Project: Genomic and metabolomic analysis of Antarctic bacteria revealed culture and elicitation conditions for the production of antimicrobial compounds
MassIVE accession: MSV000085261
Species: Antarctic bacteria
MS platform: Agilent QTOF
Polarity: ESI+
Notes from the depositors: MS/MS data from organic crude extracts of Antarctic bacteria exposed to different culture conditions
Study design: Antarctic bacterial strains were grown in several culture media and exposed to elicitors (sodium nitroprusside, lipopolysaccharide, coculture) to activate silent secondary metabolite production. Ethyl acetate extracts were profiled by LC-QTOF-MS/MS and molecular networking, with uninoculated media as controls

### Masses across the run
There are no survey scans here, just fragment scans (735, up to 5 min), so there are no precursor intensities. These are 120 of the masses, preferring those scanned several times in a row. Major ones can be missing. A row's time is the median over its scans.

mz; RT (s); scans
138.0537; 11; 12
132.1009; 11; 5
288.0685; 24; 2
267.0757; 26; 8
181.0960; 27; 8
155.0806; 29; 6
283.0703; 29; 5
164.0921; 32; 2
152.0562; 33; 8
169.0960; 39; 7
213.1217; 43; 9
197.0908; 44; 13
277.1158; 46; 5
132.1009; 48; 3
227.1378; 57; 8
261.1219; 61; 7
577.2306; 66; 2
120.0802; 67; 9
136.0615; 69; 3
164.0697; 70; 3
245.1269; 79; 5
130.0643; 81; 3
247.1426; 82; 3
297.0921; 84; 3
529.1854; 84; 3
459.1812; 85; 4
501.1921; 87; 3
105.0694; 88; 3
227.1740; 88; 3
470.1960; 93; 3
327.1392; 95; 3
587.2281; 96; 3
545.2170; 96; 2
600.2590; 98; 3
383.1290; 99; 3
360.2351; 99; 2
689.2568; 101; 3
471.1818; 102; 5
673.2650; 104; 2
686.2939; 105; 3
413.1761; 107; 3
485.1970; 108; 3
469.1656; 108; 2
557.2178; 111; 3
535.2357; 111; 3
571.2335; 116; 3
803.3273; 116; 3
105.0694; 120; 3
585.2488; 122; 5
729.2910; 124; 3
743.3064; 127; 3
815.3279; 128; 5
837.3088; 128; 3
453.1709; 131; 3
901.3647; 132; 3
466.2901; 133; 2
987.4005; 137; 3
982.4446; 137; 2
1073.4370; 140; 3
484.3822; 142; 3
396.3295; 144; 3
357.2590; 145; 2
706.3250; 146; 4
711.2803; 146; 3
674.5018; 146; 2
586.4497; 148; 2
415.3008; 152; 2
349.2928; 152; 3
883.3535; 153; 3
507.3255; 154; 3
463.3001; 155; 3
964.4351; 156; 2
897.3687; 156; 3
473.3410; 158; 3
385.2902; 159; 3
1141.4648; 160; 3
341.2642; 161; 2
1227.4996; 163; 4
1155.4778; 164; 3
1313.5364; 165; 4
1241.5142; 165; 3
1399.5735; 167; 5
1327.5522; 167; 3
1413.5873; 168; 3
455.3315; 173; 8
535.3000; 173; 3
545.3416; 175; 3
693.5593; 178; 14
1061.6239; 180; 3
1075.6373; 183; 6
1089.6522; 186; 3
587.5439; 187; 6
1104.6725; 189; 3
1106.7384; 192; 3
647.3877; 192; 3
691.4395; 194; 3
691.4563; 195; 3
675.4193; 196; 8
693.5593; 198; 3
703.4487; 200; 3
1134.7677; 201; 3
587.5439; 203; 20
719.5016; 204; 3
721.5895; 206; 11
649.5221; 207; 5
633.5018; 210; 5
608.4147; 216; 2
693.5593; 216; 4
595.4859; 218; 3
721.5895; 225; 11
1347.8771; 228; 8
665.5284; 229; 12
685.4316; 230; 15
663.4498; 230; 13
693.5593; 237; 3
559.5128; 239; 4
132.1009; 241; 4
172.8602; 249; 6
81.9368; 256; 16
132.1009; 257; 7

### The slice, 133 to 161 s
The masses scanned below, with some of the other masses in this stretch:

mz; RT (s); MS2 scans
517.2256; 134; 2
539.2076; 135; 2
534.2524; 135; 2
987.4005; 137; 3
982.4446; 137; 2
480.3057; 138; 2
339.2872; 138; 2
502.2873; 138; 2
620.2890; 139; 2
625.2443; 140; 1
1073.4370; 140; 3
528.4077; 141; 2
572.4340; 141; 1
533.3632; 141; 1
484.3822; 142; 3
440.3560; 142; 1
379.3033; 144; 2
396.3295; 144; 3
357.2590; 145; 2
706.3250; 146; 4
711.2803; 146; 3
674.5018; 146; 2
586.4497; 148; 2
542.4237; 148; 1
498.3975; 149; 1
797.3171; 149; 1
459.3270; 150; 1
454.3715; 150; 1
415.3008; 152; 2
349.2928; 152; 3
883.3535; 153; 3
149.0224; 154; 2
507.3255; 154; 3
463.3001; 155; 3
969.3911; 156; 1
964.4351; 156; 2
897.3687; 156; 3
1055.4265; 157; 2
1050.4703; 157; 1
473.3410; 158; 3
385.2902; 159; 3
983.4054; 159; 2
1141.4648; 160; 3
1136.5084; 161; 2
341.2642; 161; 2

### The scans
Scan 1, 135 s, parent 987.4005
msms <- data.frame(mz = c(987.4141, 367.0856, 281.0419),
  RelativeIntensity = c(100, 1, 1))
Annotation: Ion C44H68NaO23+, likely [M+Na]+ of C44H68O23; structure open. Class: Carboxylic acids and derivatives. This scan alone may not settle the call.
Possible structures for C44H68O23 [M+Na]+ (probability):
- CC(O)CC(=O)OC(C)CC(=O)OC(C)CC(=O)OC(C)CC(=O)OC(C)CC(=O)OC(C)CC(=O)OC(C)CC(=O)OC(C)CC(=O)OC(C)CC(=O)OC(C)CC(=O)OC(C)CC(=O)O (in silico), p=0.18
- something else, p=0.82

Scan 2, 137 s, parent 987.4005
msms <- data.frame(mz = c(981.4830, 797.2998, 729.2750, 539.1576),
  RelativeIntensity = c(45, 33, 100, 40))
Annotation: Ion C44H68NaO23+, likely [M+Na]+ of C44H68O23; structure open. Class: Carboxylic acids and derivatives. This scan alone may not settle the call.
Possible structures for C44H68O23 [M+Na]+ (probability):
- CC(O)CC(=O)OC(C)CC(=O)OC(C)CC(=O)OC(C)CC(=O)OC(C)CC(=O)OC(C)CC(=O)OC(C)CC(=O)OC(C)CC(=O)OC(C)CC(=O)OC(C)CC(=O)OC(C)CC(=O)O (in silico), p=0.18
- something else, p=0.82

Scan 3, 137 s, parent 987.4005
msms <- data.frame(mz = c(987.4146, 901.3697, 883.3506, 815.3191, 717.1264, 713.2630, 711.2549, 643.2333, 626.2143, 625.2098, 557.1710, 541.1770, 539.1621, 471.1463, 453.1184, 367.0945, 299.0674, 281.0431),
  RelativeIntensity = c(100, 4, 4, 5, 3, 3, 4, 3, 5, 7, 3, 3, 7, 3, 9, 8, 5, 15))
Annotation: Ion C44H68NaO23+, likely [M+Na]+ of C44H68O23; structure open. Class: Carboxylic acids and derivatives. This scan alone may not settle the call.
Possible structures for C44H68O23 [M+Na]+ (probability):
- CC(O)CC(=O)OC(C)CC(=O)OC(C)CC(=O)OC(C)CC(=O)OC(C)CC(=O)OC(C)CC(=O)OC(C)CC(=O)OC(C)CC(=O)OC(C)CC(=O)OC(C)CC(=O)OC(C)CC(=O)O (in silico), p=0.18
- something else, p=0.82

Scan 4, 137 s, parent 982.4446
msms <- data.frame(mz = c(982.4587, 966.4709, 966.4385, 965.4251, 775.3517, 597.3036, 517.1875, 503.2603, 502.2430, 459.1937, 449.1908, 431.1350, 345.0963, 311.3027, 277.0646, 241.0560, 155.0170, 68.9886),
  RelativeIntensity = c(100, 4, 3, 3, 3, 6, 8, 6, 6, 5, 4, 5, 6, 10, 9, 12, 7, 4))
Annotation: Comes out with scan 1, and the two masses fit one molecule, C44H68O23, as [M+Na]+ there and [M+NH4]+ here. So this ion is probably C44H72NO23+.
Peak assignments:
- 241.0560 = C7H13O9+
- 345.0963 = C18H17O7+
- 459.1937 = C32H27O3+
- 597.3036 = C27H49O14+
- 775.3517 = C33H59O20+
- 965.4251 = C44H69O23+ (loss of NH3)

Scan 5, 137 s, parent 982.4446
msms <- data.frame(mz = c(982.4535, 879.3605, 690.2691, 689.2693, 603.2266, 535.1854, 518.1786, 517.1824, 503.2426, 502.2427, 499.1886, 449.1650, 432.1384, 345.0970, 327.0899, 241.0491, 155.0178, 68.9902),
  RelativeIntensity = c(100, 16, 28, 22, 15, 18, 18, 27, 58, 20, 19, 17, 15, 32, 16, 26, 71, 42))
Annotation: Comes out with scan 1, and together they fit one molecule, C44H68O23, as [M+Na]+ there and [M+NH4]+ here. So this ion is probably C44H72NO23+.
Peak assignments:
- 241.0491 = C14H9O4+
- 327.0899 = C11H19O11+
- 345.0970 = C18H17O7+
- 449.1650 = C19H29O12+
- 690.2691 = C23H48NO22+
- 879.3605 = C43H59O19+
- 982.4535 = C44H72NO23+ (precursor)

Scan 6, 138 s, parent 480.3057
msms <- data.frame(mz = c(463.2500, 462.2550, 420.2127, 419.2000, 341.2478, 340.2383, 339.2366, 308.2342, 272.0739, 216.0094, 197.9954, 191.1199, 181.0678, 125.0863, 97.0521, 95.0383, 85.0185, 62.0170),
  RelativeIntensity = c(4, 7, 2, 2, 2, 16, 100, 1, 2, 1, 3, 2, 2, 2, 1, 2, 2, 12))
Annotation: The ion is C23H47NO7P+. This scan alone may not settle the call.

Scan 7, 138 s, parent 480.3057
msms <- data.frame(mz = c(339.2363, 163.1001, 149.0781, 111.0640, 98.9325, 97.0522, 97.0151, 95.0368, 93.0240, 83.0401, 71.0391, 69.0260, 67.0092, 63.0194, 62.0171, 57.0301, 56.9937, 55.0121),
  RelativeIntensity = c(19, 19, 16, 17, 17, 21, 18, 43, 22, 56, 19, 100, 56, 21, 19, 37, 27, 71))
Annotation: Ion formula probably C23H47NO7P+. This scan alone may not settle the call. Much of the strong signal is not assigned to this ion.

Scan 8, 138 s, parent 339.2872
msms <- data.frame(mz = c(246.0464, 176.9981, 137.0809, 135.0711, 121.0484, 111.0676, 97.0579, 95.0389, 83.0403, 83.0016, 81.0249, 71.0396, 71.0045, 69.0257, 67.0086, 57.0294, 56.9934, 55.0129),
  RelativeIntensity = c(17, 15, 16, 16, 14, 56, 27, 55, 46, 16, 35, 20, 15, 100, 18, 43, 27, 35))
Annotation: The ion is C21H39O3+. This scan alone may not settle the call. Much of the strong signal is not assigned to this ion.

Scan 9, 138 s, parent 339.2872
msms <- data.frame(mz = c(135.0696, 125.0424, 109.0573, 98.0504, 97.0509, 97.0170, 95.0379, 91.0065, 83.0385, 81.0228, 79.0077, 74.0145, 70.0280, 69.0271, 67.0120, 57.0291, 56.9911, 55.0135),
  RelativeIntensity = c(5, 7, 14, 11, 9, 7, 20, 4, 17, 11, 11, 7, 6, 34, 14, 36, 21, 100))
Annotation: The ion is C21H39O3+. This scan alone may not settle the call. Much of the strong signal is not assigned to this ion.

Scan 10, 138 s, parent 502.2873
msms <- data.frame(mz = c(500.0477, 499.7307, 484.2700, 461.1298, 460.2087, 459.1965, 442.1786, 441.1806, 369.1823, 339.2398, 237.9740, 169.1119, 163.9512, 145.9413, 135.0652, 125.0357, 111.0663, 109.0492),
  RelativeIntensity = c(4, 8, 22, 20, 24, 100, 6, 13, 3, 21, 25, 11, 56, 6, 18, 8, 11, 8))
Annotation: The ion is C23H46NNaO7P+. This scan alone may not settle the call.

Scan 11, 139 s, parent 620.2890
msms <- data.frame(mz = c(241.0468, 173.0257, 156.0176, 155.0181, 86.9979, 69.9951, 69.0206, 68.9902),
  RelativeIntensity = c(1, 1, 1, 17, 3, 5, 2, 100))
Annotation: Ion formula probably C28H46NO14+. This scan alone may not settle the call. Much of the strong signal is not assigned to this ion.

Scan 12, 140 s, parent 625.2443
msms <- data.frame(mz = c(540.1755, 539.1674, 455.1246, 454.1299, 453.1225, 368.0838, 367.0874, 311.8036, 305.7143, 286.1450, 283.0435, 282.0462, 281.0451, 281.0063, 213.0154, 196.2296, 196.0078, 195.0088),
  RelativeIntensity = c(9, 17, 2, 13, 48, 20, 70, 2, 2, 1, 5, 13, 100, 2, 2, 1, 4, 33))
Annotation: [M+Na]+ of C28H42O14; best candidate, uncertain: CC1CC(=O)OC(C)CC(=O)OC(C)CC(=O)OC(C)CC(=O)OC(C)CC(=O)OC(C)CC(=O)OC(C)CC(=O)O1. Class: Carboxylic acids and derivatives. This scan alone may not settle the call.
Peak assignments:
- 367.0874 = C13H19O12+
- 539.1674 = C23H32NaO13+ (loss of C5H10O)
Possible structures for C28H42O14 [M+Na]+ (probability):
- CC1CC(=O)OC(C)CC(=O)OC(C)CC(=O)OC(C)CC(=O)OC(C)CC(=O)OC(C)CC(=O)OC(C)CC(=O)O1, p=0.53
- CCC1OC(=O)C(CC)OC(=O)C(CC)OC(=O)C(CC)OC(=O)C(CC)OC(=O)C(CC)OC(=O)C(CC)OC1=O, p=0.06
- something else, p=0.41

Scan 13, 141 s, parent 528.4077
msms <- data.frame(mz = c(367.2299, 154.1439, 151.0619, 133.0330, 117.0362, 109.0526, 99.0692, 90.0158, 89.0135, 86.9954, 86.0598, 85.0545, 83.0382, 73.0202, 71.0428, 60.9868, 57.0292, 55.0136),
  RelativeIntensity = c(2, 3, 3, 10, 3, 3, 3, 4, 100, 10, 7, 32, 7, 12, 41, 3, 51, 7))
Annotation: Ion formula probably C26H58NO9+. This scan alone may not settle the call. Much of the strong signal is not assigned to this ion.

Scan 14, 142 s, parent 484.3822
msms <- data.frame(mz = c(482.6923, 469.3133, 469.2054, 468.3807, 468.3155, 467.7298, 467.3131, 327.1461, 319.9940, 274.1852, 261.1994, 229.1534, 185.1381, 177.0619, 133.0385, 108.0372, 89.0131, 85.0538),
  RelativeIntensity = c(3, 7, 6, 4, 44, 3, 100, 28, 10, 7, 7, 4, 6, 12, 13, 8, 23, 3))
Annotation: The ion is C24H54NO8+. This scan alone may not settle the call.

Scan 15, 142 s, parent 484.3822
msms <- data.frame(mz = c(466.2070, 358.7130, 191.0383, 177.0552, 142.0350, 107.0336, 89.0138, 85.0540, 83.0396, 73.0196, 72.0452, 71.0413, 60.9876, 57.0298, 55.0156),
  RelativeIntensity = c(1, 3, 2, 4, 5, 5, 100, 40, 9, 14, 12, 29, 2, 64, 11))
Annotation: Ion formula probably C24H54NO8+. This scan alone may not settle the call. Much of the strong signal is not assigned to this ion.

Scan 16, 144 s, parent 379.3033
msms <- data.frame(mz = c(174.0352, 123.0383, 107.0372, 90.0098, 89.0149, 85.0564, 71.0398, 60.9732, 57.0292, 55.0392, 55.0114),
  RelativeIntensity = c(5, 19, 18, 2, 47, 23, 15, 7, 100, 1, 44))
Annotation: Ion formula probably C20H43O6+. This scan alone may not settle the call. Much of the strong signal is not assigned to this ion.

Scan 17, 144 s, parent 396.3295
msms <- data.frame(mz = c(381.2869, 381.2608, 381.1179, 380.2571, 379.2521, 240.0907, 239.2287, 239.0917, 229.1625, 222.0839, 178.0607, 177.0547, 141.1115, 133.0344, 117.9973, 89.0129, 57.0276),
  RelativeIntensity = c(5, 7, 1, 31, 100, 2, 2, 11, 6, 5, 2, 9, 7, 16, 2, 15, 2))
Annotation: The ion is C20H46NO6+. This scan alone may not settle the call. Much of the strong signal is not assigned to this ion.

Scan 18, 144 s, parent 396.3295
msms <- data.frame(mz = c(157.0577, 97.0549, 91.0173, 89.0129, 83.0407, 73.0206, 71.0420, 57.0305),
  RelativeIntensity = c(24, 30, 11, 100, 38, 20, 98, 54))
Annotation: The ion is C20H46NO6+. This scan alone may not settle the call. Much of the strong signal is not assigned to this ion.

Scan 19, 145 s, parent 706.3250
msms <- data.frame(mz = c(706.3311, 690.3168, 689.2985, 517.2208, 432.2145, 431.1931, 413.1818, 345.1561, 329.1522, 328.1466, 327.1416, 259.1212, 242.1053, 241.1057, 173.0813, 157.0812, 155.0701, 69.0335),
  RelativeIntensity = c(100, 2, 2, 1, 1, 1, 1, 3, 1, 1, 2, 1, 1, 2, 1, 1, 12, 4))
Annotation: Ion formula probably C32H52NO16+.
Peak assignments:
- 69.0335 = C4H5O+
- 155.0701 = C8H11O3+
- 173.0813 = C8H13O4+
- 241.1057 = C12H17O5+
- 327.1416 = C16H23O7+
- 329.1522 = C23H21O2+
- 413.1818 = C20H29O9+
- 431.1931 = C20H31O10+
- 689.2985 = C32H49O16+ (loss of NH3)
- 706.3311 = C32H52NO16+ (precursor)

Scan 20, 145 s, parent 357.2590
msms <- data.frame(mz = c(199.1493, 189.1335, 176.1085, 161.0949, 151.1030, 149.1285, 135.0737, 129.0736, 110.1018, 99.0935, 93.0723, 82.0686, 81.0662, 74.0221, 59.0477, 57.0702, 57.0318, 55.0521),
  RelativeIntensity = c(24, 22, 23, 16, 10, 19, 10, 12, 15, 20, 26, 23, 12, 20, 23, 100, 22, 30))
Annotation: Ion formula probably C20H37O5+. This scan alone may not settle the call. Much of the strong signal is not assigned to this ion.

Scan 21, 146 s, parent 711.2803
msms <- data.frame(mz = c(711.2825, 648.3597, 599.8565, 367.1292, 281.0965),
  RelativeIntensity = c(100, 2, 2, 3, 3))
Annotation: Ion C32H48NaO16+, likely [M+Na]+ of C32H48O16; structure open. This scan alone may not settle the call.
Possible structures for C32H48O16 [M+Na]+ (probability):
- CC1CC(=O)OC(C)CC(=O)OC(C)CC(=O)OC(C)CC(=O)OC(C)CC(=O)OC(C)CC(=O)OC(C)CC(=O)OC(C)CC(=O)O1, p=0.41
- CCC1OC(=O)C(CC)OC(=O)C(CC)OC(=O)C(CC)OC(=O)C(CC)OC(=O)C(CC)OC(=O)C(CC)OC(=O)C(CC)OC1=O, p=0.07
- something else, p=0.52

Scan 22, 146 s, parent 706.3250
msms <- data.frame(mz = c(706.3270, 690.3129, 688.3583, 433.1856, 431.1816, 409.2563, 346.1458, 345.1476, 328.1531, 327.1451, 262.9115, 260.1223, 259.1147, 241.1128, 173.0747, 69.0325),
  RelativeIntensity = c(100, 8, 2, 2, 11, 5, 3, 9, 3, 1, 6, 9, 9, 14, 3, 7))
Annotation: Comes out with scan 21, and the two masses fit one molecule, C32H48O16, as [M+Na]+ there and [M+NH4]+ here. So this ion is probably C32H52NO16+.
Peak assignments:
- 69.0325 = C4H5O+
- 259.1147 = C12H19O6+
- 328.1531 = C19H22NO4+
- 345.1476 = C23H21O3+
- 409.2563 = C23H37O6+
- 706.3270 = C32H52NO16+ (precursor)

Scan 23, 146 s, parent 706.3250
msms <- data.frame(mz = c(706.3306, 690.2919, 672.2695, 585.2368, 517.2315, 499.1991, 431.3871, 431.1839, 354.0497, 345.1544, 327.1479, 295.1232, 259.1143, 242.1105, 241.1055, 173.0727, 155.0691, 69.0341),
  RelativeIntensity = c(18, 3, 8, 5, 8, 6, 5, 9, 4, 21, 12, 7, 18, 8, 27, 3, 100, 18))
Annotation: Comes out with scan 21, and the two masses fit one molecule, C32H48O16, as [M+Na]+ there and [M+NH4]+ here. [M+NH4]+ of C32H48O16; best candidate, uncertain: CC1CC(=O)OC(C)CC(=O)OC(C)CC(=O)OC(C)CC(=O)OC(C)CC(=O)OC(C)CC(=O)OC(C)CC(=O)OC(C)CC(=O)O1.
Peak assignments:
- 69.0341 = C4H5O+
- 155.0691 = C8H11O3+
- 241.1055 = C12H17O5+
- 259.1143 = C12H19O6+
- 345.1544 = C16H25O8+
- 499.1991 = C20H35O14+
- 517.2315 = C24H37O12+ (loss of C8H15NO4)
- 585.2368 = C24H41O16+ (loss of C8H11N)
- 706.3306 = C32H52NO16+ (precursor)
Possible structures for C32H48O16 [M+NH4]+ (probability):
- CC1CC(=O)OC(C)CC(=O)OC(C)CC(=O)OC(C)CC(=O)OC(C)CC(=O)OC(C)CC(=O)OC(C)CC(=O)OC(C)CC(=O)O1, p=0.64
- something else, p=0.36

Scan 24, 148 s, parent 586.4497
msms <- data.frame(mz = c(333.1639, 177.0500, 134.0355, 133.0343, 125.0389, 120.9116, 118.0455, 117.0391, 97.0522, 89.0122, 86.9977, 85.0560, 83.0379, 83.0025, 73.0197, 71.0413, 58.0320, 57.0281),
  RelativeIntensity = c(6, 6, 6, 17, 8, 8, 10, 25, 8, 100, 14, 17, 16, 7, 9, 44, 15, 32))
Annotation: The ion is C29H64NO10+. This scan alone may not settle the call.

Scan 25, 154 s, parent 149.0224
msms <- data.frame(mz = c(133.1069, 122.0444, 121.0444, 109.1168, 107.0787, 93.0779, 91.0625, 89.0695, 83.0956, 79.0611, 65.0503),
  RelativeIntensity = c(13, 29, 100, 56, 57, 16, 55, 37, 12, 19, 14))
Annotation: The ion is C8H5O3+. This scan alone may not settle the call.

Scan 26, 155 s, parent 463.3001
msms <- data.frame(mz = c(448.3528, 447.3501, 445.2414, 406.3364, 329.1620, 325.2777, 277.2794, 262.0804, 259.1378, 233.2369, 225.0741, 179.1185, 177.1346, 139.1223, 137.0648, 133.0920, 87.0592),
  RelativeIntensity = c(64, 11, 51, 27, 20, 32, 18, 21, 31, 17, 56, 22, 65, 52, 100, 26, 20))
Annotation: Ion formula probably C25H44NaO6+. This scan alone may not settle the call.

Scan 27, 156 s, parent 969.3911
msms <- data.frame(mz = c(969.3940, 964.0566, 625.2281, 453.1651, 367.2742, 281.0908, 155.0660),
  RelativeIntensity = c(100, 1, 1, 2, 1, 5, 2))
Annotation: Ion C44H66NaO22+, likely [M+Na]+ of C44H66O22; structure open. This scan alone may not settle the call.
Peak assignments:
- 155.0660 = C6H12NaO3+
- 281.0908 = C19H14NaO+
- 969.3940 = C44H66NaO22+ (precursor)
Possible structures for C44H66O22 [M+Na]+ (probability):
- CC1CC(=O)OC(C)CC(=O)OC(C)CC(=O)OC(C)CC(=O)OC(C)CC(=O)OC(C)CC(=O)OC(C)CC(=O)OC(C)CC(=O)OC(C)CC(=O)OC(C)CC(=O)OC(C)CC(=O)O1 (in silico), p=0.13
- something else, p=0.87

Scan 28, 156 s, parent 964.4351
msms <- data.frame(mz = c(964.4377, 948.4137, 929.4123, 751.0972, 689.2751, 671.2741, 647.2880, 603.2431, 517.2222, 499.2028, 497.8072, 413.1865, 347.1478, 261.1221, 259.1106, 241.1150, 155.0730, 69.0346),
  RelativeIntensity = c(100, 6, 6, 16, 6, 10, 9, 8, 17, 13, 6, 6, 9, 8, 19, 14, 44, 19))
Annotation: Appears at about the same time as scan 27, and together they fit one molecule, C44H66O22, as [M+Na]+ there and [M+NH4]+ here. So this ion is probably C44H70NO22+.
Peak assignments:
- 69.0346 = C4H5O+
- 259.1106 = C19H15O+
- 347.1478 = C19H23O6+
- 413.1865 = C31H25O+
- 603.2431 = C24H43O17+
- 647.2880 = C30H47O15+
- 671.2741 = C28H47O18+
- 689.2751 = C24H49O22+
- 964.4377 = C44H70NO22+ (precursor)

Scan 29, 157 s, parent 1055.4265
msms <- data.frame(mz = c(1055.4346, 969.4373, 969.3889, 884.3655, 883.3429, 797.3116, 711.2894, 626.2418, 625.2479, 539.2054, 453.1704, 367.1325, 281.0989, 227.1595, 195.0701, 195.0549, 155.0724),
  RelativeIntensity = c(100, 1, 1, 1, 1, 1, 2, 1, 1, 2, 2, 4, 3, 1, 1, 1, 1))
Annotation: Ion formula probably C48H72NaO24+. Class: Carboxylic acids and derivatives.
Peak assignments:
- 227.1595 = C11H24NaO3+
- 969.4373 = C47H69O21+ (loss of CH3NaO3)
- 1055.4346 = C48H72NaO24+ (precursor)

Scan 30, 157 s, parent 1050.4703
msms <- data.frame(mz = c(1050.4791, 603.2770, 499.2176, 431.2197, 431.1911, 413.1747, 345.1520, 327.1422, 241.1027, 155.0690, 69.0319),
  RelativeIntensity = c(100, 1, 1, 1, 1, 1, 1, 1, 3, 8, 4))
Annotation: Ion C48H76NO24+, likely [M+NH4]+ of C48H72O24; structure open. Class: Carboxylic acids and derivatives. This ion alone may not settle the call.
Peak assignments:
- 69.0319 = C4H5O+
- 155.0690 = C8H11O3+
- 241.1027 = C19H13+
- 327.1422 = C16H23O7+
- 345.1520 = C16H25O8+
- 413.1747 = C27H25O4+
- 431.1911 = C20H31O10+
- 431.2197 = C28H31O4+
- 499.2176 = C24H35O11+
- 603.2770 = C32H43O11+
- 1050.4791 = C48H76NO24+ (precursor)

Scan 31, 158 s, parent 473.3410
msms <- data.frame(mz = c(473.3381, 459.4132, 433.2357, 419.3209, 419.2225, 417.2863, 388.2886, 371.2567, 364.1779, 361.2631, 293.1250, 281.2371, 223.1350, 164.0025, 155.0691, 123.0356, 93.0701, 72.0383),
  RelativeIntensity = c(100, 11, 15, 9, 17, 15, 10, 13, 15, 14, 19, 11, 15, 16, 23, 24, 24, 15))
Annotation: The ion is C24H50NaO7+. This ion alone may not settle the call.

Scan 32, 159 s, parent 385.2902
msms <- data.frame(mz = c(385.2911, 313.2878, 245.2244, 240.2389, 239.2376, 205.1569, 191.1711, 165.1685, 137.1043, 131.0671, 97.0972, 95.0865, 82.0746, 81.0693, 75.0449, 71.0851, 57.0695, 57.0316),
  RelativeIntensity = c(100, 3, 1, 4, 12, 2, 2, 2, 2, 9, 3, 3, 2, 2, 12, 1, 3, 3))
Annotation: [M+Na]+ of C20H42O5; a weak lead is 3,6,9,12-Tetraoxatetracosan-1-ol, CCCCCCCCCCCCOCCOCCOCCOCCO or something close to it. Class: Organooxygen compounds. This ion alone may not settle the call.
Peak assignments:
- 57.0695 = C4H9+
- 71.0851 = C5H11+
- 75.0449 = C3H7O2+
- 81.0693 = C6H9+
- 95.0865 = C7H11+
- 239.2376 = C16H31O+
- 245.2244 = C18H29+
- 385.2911 = C20H42NaO5+ (precursor)

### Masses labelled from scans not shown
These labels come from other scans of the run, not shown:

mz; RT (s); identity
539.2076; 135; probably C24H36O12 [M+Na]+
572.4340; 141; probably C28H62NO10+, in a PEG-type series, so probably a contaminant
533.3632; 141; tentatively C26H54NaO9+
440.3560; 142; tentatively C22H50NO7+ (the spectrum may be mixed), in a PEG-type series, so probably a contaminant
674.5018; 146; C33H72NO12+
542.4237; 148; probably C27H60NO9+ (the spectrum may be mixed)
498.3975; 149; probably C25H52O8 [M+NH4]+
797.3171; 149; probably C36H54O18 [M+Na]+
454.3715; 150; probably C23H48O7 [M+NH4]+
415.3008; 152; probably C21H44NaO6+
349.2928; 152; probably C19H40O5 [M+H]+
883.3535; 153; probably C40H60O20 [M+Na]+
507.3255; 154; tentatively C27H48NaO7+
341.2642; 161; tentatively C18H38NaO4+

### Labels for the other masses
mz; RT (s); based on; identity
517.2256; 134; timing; probably [M+H]+ of the molecule that gives 539.2076 (C24H36O12)
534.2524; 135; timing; probably [M+NH4]+ of the molecule that gives 539.2076 (C24H36O12)
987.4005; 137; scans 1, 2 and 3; probably C44H68O23 [M+Na]+
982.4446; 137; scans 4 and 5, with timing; probably [M+NH4]+ of the molecule that gives 987.4005 (C44H68O23)
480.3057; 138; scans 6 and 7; probably C23H47NO7P+
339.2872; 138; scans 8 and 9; probably C21H39O3+ (the spectrum may be mixed)
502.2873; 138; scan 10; probably C23H46NNaO7P+
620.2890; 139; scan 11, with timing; probably [M+NH4]+ of the molecule that gives 625.2443 (C28H42O14), usually a lab contaminant
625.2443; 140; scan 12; tentatively CC1CC(=O)OC(C)CC(=O)OC(C)CC(=O)OC(C)CC(=O)OC(C)CC(=O)OC(C)CC(=O)OC(C)CC(=O)O1, C28H42O14 [M+Na]+, usually a lab contaminant
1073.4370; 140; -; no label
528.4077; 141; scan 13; tentatively C26H58NO9+ (the spectrum may be mixed), in a PEG-type series, so probably a contaminant
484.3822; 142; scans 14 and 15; probably C24H54NO8+, in a PEG-type series, so probably a contaminant
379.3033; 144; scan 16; tentatively C20H43O6+ (the spectrum may be mixed)
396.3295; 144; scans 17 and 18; probably C20H46NO6+ (the spectrum may be mixed), in a PEG-type series, so probably a contaminant
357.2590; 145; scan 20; tentatively C20H37O5+ (the spectrum may be mixed)
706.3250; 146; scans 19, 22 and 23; tentatively CC1CC(=O)OC(C)CC(=O)OC(C)CC(=O)OC(C)CC(=O)OC(C)CC(=O)OC(C)CC(=O)OC(C)CC(=O)OC(C)CC(=O)O1, C32H48O16 [M+NH4]+, usually a lab contaminant
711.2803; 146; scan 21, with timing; probably [M+Na]+ of the molecule that gives 706.3250 (C32H48O16), usually a lab contaminant
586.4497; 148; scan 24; probably C29H64NO10+
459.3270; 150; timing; probably [M+Na]+ of the molecule that gives 454.3715 (C23H48O7)
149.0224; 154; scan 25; probably C8H5O3+
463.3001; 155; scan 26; tentatively C25H44NaO6+
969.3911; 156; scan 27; probably C44H66O22 [M+Na]+
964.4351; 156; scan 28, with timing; probably [M+NH4]+ of the molecule that gives 969.3911 (C44H66O22)
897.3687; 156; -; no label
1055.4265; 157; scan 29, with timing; probably [M+Na]+ of the molecule that gives 1050.4703 (C48H72O24)
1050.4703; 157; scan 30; probably C48H72O24 [M+NH4]+
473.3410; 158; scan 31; probably C24H50NaO7+
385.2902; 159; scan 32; tentatively 3,6,9,12-Tetraoxatetracosan-1-ol or an isomer, C20H42O5 [M+Na]+, usually a lab contaminant
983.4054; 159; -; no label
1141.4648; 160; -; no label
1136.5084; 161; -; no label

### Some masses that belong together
- At 135 s, 3 masses probably come from one molecule, C24H36O12: 539.2076 [M+Na]+, 517.2256 [M+H]+ and 534.2524 [M+NH4]+.
- At 137 s, 2 masses probably come from one molecule, C44H68O23: 987.4005 [M+Na]+ and 982.4446 [M+NH4]+.
- At 140 s, 2 masses probably come from one molecule, tentatively CC1CC(=O)OC(C)CC(=O)OC(C)CC(=O)OC(C)CC(=O)OC(C)CC(=O)OC(C)CC(=O)OC(C)CC(=O)O1 (C28H42O14), usually a lab contaminant: 625.2443 [M+Na]+ and 620.2890 [M+NH4]+.
- At 146 s, 2 masses probably come from one molecule, tentatively CC1CC(=O)OC(C)CC(=O)OC(C)CC(=O)OC(C)CC(=O)OC(C)CC(=O)OC(C)CC(=O)OC(C)CC(=O)OC(C)CC(=O)O1 (C32H48O16), usually a lab contaminant: 706.3250 [M+NH4]+ and 711.2803 [M+Na]+.
- At 150 s, 2 masses probably come from one molecule, C23H48O7: 454.3715 [M+NH4]+ and 459.3270 [M+Na]+.
- At 156 s, 2 masses probably come from one molecule, C44H66O22: 969.3911 [M+Na]+ and 964.4351 [M+NH4]+.
- At 157 s, 2 masses probably come from one molecule, C48H72O24: 1050.4703 [M+NH4]+ and 1055.4265 [M+Na]+.